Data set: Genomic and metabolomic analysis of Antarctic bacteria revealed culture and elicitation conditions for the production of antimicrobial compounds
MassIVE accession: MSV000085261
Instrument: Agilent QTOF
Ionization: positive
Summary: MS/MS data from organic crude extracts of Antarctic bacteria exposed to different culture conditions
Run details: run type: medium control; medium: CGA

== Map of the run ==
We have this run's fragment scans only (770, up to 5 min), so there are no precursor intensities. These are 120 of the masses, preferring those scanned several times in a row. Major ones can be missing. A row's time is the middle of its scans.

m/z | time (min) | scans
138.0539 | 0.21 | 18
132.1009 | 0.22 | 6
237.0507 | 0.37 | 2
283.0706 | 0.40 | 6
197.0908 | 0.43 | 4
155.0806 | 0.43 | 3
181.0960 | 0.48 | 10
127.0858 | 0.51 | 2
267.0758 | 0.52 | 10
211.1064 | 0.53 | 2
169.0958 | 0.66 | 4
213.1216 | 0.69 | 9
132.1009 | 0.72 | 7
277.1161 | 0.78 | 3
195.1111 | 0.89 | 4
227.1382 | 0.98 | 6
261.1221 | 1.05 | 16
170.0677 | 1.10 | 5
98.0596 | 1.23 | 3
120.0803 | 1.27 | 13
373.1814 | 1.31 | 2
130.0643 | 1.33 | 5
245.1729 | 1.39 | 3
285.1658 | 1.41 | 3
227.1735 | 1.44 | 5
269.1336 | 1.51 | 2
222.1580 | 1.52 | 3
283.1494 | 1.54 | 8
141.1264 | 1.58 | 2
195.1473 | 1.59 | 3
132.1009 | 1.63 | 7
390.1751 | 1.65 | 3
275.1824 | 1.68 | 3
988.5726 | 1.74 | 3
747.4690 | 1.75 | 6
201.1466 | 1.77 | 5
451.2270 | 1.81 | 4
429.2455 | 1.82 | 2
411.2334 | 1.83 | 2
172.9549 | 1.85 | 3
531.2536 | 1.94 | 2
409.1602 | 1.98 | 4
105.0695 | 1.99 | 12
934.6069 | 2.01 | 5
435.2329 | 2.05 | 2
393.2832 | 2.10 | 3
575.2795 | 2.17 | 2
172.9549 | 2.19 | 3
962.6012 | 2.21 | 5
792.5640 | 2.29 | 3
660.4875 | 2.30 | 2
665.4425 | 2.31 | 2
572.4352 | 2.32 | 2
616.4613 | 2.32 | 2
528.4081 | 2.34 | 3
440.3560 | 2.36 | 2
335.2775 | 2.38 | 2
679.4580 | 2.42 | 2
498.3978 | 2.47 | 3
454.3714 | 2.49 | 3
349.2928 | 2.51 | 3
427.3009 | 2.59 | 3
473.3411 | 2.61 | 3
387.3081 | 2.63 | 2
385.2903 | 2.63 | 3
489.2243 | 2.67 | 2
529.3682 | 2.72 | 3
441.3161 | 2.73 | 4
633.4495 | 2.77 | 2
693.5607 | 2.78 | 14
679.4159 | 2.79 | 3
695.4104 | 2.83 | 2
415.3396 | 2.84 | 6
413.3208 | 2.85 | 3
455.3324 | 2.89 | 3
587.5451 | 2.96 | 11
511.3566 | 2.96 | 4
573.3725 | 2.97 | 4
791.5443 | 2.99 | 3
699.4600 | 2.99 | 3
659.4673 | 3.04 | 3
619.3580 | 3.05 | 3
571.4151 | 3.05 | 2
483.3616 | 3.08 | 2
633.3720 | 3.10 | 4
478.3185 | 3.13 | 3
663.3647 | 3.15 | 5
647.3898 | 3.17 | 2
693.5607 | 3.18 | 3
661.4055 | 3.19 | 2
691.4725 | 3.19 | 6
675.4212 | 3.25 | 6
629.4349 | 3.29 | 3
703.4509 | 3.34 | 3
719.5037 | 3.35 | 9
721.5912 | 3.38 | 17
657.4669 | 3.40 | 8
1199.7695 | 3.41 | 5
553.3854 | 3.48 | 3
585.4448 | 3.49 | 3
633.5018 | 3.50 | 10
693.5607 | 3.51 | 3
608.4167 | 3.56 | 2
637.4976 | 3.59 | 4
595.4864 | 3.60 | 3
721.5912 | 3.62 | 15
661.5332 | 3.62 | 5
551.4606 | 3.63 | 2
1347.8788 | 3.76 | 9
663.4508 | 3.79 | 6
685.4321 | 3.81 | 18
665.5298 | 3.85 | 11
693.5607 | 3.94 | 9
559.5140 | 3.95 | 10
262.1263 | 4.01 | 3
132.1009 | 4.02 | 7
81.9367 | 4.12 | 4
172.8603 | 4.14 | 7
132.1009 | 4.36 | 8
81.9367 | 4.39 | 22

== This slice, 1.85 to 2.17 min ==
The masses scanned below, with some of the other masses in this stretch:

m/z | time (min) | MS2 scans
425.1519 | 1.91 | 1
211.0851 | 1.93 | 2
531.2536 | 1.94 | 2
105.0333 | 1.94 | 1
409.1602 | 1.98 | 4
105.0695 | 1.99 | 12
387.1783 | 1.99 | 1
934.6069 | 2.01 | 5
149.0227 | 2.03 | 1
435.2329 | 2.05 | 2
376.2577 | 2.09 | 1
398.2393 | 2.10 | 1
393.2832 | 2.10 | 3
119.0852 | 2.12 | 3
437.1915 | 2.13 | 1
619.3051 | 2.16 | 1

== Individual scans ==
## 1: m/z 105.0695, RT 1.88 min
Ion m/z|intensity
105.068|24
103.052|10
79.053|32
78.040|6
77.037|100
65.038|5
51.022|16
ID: The ion is C8H9+. (p = 1.00).
Peaks: 105.068: C8H9+ precursor; 79.053: C6H7+ loss of C2H2; 77.037: C6H5+ loss of C2H4; 65.038: C5H5+ loss of C3H4; 51.022: C4H3+ loss of C4H6

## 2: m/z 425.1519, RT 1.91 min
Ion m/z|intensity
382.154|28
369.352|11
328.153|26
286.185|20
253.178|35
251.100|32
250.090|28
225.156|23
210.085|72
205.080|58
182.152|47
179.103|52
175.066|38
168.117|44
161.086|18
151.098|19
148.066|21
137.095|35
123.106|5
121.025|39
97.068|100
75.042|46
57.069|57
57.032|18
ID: Low-mass fragments fit 57.069 C4H9+, 57.032 C3H5O+.

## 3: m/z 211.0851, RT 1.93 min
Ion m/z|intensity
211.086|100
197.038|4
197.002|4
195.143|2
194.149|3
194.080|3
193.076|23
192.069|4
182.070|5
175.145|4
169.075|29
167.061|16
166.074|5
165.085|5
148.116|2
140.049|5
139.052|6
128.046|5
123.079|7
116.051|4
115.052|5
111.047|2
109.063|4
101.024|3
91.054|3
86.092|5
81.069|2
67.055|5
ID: Tentatively 1-acetyl beta carboline, CC(=O)c1nccc2c1[nH]c1ccccc12 or a related isomer (C13H10N2O, [M+H]+). (p = 0.60).
Possible structures for C13H10N2O [M+H]+ (probability): 1-acetyl beta carboline, CC(=O)c1nccc2c1[nH]c1ccccc12: 43%; none of these: 57%
Peaks: 211.086: C13H11N2O+ precursor; 193.076: C13H9N2+ loss of H2O; 169.075: C11H9N2+ loss of C2H2O; 167.061: C11H7N2+ loss of C2H4O; 140.049: C10H6N+ loss of C3H5NO; 139.052: C11H7+ loss of C2H4N2O; 116.051: C8H6N+ loss of C5H5NO; 91.054: C7H7+; 67.055: C5H7+

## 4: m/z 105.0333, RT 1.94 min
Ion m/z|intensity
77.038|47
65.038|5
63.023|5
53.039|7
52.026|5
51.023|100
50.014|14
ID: Ion formula probably C7H5O+. (p = 0.80).
Peaks: 77.038: C6H5+ loss of CO; 63.023: C5H3+ loss of C2H2O; 51.023: C4H3+ loss of C3H2O

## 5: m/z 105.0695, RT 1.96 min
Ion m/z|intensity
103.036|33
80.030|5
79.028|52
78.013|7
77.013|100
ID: Ion formula probably C8H9+. A better scan would help confirm this.

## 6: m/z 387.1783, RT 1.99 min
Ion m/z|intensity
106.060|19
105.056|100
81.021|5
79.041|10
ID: Ion formula probably C22H27O6+. A better scan would help confirm this. Much of the strong signal is not assigned to this ion.

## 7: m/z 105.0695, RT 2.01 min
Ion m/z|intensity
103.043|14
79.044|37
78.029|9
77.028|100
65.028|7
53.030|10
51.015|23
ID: Ion formula probably C8H9+. A better scan would help confirm this. Much of the strong signal is not assigned to this ion.

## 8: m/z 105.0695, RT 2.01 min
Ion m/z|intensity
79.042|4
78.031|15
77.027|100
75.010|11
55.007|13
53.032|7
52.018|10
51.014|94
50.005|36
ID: Ion formula probably C8H9+. Much of the strong signal is not assigned to this ion.

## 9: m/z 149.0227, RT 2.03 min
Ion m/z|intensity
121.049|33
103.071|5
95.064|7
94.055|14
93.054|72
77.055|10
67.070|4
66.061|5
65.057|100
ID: The ion is C8H5O3+. A better scan would help confirm this. Much of the strong signal is not assigned to this ion.

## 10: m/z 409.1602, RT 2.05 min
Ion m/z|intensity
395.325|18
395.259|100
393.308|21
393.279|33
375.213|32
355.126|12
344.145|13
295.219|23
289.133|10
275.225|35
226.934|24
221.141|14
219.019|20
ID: Ion formula probably C22H26NaO6+. A better scan would help confirm this.

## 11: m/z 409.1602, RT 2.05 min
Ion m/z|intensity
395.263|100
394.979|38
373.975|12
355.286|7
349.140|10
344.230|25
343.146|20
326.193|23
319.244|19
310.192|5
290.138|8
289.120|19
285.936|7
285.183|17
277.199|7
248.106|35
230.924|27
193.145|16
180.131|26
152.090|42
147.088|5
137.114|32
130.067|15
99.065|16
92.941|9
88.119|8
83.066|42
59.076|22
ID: Ion formula probably C22H26NaO6+. A better scan would help confirm this.

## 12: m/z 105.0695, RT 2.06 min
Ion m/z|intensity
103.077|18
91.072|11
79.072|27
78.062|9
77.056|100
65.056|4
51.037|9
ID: Ion formula probably C8H9+. A better scan would help confirm this. Much of the strong signal is not assigned to this ion.

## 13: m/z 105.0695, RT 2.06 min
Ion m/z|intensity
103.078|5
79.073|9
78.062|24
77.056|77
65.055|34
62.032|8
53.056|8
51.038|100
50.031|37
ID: Ion formula probably C8H9+. A better scan would help confirm this. Much of the strong signal is not assigned to this ion.

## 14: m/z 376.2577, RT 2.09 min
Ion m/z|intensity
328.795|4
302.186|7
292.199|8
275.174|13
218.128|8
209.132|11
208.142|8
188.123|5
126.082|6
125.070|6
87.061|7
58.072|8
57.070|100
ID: Likely CC(C)(C)C(=O)Nc1cc(NC(=O)C(C)(C)C)cc(NC(=O)C(C)(C)C)c1 (C21H33N3O3, [M+H]+). (p = 0.71). Class: Benzene and substituted derivatives.
Possible structures for C21H33N3O3 [M+H]+ (probability): CC(C)(C)C(=O)Nc1cc(NC(=O)C(C)(C)C)cc(NC(=O)C(C)(C)C)c1: 71%; none of these: 29%
Peaks: 302.186: C17H24N3O2+ loss of C4H10O; 292.199: C16H26N3O2+ from *Nc1cc(NC(=O)C(C)(C)C)cc(NC(=O)C(C)(C)C)c1; 275.174: C16H23N2O2+ from *c1cc(NC(=O)C(C)(C)C)cc(NC(=O)C(C)(C)C)c1; 218.128: C12H16N3O+; 208.142: C11H18N3O+; 125.070: C6H9N2O+; 57.070: C4H9+ from *C(C)(C)C

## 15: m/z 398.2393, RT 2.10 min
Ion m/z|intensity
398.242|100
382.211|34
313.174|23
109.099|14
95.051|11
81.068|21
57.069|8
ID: Comes out with scan 14, and together they fit one molecule, C21H33N3O3, as [M+H]+ there and [M+Na]+ here. Tentatively CC(C)(C)C(=O)Nc1cc(NC(=O)C(C)(C)C)cc(NC(=O)C(C)(C)C)c1 (C21H33N3O3, [M+Na]+). Another ion of the same compound would help confirm this. (p = 0.64).
Peaks: 398.242: C21H33N3NaO3+ precursor; 382.211: C20H29N3NaO3+ loss of CH4; 313.174: C18H26NaO3+ loss of C3H7N3; 57.069: C4H9+

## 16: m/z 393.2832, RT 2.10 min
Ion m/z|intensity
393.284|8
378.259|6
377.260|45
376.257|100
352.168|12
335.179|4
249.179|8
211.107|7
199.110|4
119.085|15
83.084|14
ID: Comes out with scan 14, and together they fit one molecule, C21H33N3O3, as [M+H]+ there and [M+NH4]+ here. That would make the ion C21H37N4O3+.
Possible structures for C21H33N3O3 [M+NH4]+ (probability): CC(C)(C)C(=O)Nc1cc(NC(=O)C(C)(C)C)cc(NC(=O)C(C)(C)C)c1: 46%; none of these: 54%
Peaks: 393.284: C21H37N4O3+ precursor; 376.257: C21H34N3O3+ loss of NH3; 211.107: C10H15N2O3+; 199.110: C14H15O+; 119.085: C9H11+; 83.084: C6H11+

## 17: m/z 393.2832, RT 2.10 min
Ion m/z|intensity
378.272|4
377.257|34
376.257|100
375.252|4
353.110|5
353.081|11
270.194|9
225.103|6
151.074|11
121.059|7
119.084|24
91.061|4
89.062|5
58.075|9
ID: Elutes with scan 14, and together they fit one molecule, C21H33N3O3, as [M+H]+ there and [M+NH4]+ here. Tentatively CC(C)(C)C(=O)Nc1cc(NC(=O)C(C)(C)C)cc(NC(=O)C(C)(C)C)c1 (C21H33N3O3, [M+NH4]+). A better scan would help confirm this. (p = 0.66).
Possible structures for C21H33N3O3 [M+NH4]+ (probability): CC(C)(C)C(=O)Nc1cc(NC(=O)C(C)(C)C)cc(NC(=O)C(C)(C)C)c1: 66%; CC(C)(C)C(=O)Nc1cccc(NC(=O)C(C)(C)C)c1NC(=O)C(C)(C)C: 3%; none of these: 31%
Peaks: 376.257: C21H34N3O3+ loss of NH3; 151.074: C9H11O2+; 121.059: C3H9N2O3+; 119.084: C9H11+

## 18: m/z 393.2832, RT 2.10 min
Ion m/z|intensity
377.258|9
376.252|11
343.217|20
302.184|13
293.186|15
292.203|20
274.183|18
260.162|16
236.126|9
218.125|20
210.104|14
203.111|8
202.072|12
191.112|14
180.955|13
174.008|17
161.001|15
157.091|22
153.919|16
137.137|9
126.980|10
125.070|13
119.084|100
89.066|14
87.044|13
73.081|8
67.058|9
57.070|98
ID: Elutes with scan 14, and the two masses fit one molecule, C21H33N3O3, as [M+H]+ there and [M+NH4]+ here. Tentatively CC(C)(C)C(=O)Nc1cc(NC(=O)C(C)(C)C)cc(NC(=O)C(C)(C)C)c1 (C21H33N3O3, [M+NH4]+). A better scan would help confirm this. (p = 0.66).
Possible structures for C21H33N3O3 [M+NH4]+ (probability): CC(C)(C)C(=O)Nc1cc(NC(=O)C(C)(C)C)cc(NC(=O)C(C)(C)C)c1: 66%; CC(C)(C)C(=O)Nc1cccc(NC(=O)C(C)(C)C)c1NC(=O)C(C)(C)C: 3%; none of these: 31%
Peaks: 293.186: C16H25N2O3+; 292.203: C16H26N3O2+; 260.162: C16H22NO2+; 191.112: C6H15N4O3+; 125.070: C6H9N2O+; 119.084: C9H11+; 87.044: C4H7O2+; 57.070: C4H9+

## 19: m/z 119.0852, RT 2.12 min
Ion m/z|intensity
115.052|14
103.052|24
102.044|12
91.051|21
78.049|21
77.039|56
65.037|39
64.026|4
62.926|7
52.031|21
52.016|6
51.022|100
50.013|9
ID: The ion is C9H11+. A better scan would help confirm this. (p = 0.98).
Peaks: 77.039: C6H5+ loss of C3H6; 65.037: C5H5+ loss of C4H6; 51.022: C4H3+ loss of C5H8

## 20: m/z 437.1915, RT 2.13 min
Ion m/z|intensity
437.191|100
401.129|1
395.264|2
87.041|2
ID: Ion formula probably C24H30NaO6+. Another ion of the same compound would help confirm this.

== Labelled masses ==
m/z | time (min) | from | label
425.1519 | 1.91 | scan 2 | unknown
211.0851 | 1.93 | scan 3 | tentatively 1-acetyl beta carboline or an isomer, C13H10N2O [M+H]+
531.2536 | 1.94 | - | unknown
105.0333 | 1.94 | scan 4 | tentatively C7H5O+
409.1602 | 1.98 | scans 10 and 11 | tentatively C22H26NaO6+
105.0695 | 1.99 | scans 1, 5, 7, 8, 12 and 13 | C8H9+
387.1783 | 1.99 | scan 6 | tentatively C22H27O6+ (the spectrum may be mixed)
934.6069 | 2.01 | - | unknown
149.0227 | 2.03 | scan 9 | probably C8H5O3+ (the spectrum may be mixed)
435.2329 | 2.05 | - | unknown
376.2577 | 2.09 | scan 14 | likely CC(C)(C)C(=O)Nc1cc(NC(=O)C(C)(C)C)cc(NC(=O)C(C)(C)C)c1, C21H33N3O3 [M+H]+, usually a lab contaminant
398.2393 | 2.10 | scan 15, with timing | probably [M+Na]+ of the molecule that gives 376.2577 (C21H33N3O3), usually a lab contaminant
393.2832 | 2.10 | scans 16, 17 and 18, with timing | probably [M+NH4]+ of the molecule that gives 376.2577 (C21H33N3O3), usually a lab contaminant
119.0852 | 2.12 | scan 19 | probably C9H11+
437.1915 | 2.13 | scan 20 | tentatively C24H30NaO6+
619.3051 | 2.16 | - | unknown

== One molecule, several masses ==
- At 2.09 min, 3 masses probably come from one molecule, likely CC(C)(C)C(=O)Nc1cc(NC(=O)C(C)(C)C)cc(NC(=O)C(C)(C)C)c1 (C21H33N3O3), usually a lab contaminant: 376.2577 [M+H]+, 398.2393 [M+Na]+ and 393.2832 [M+NH4]+.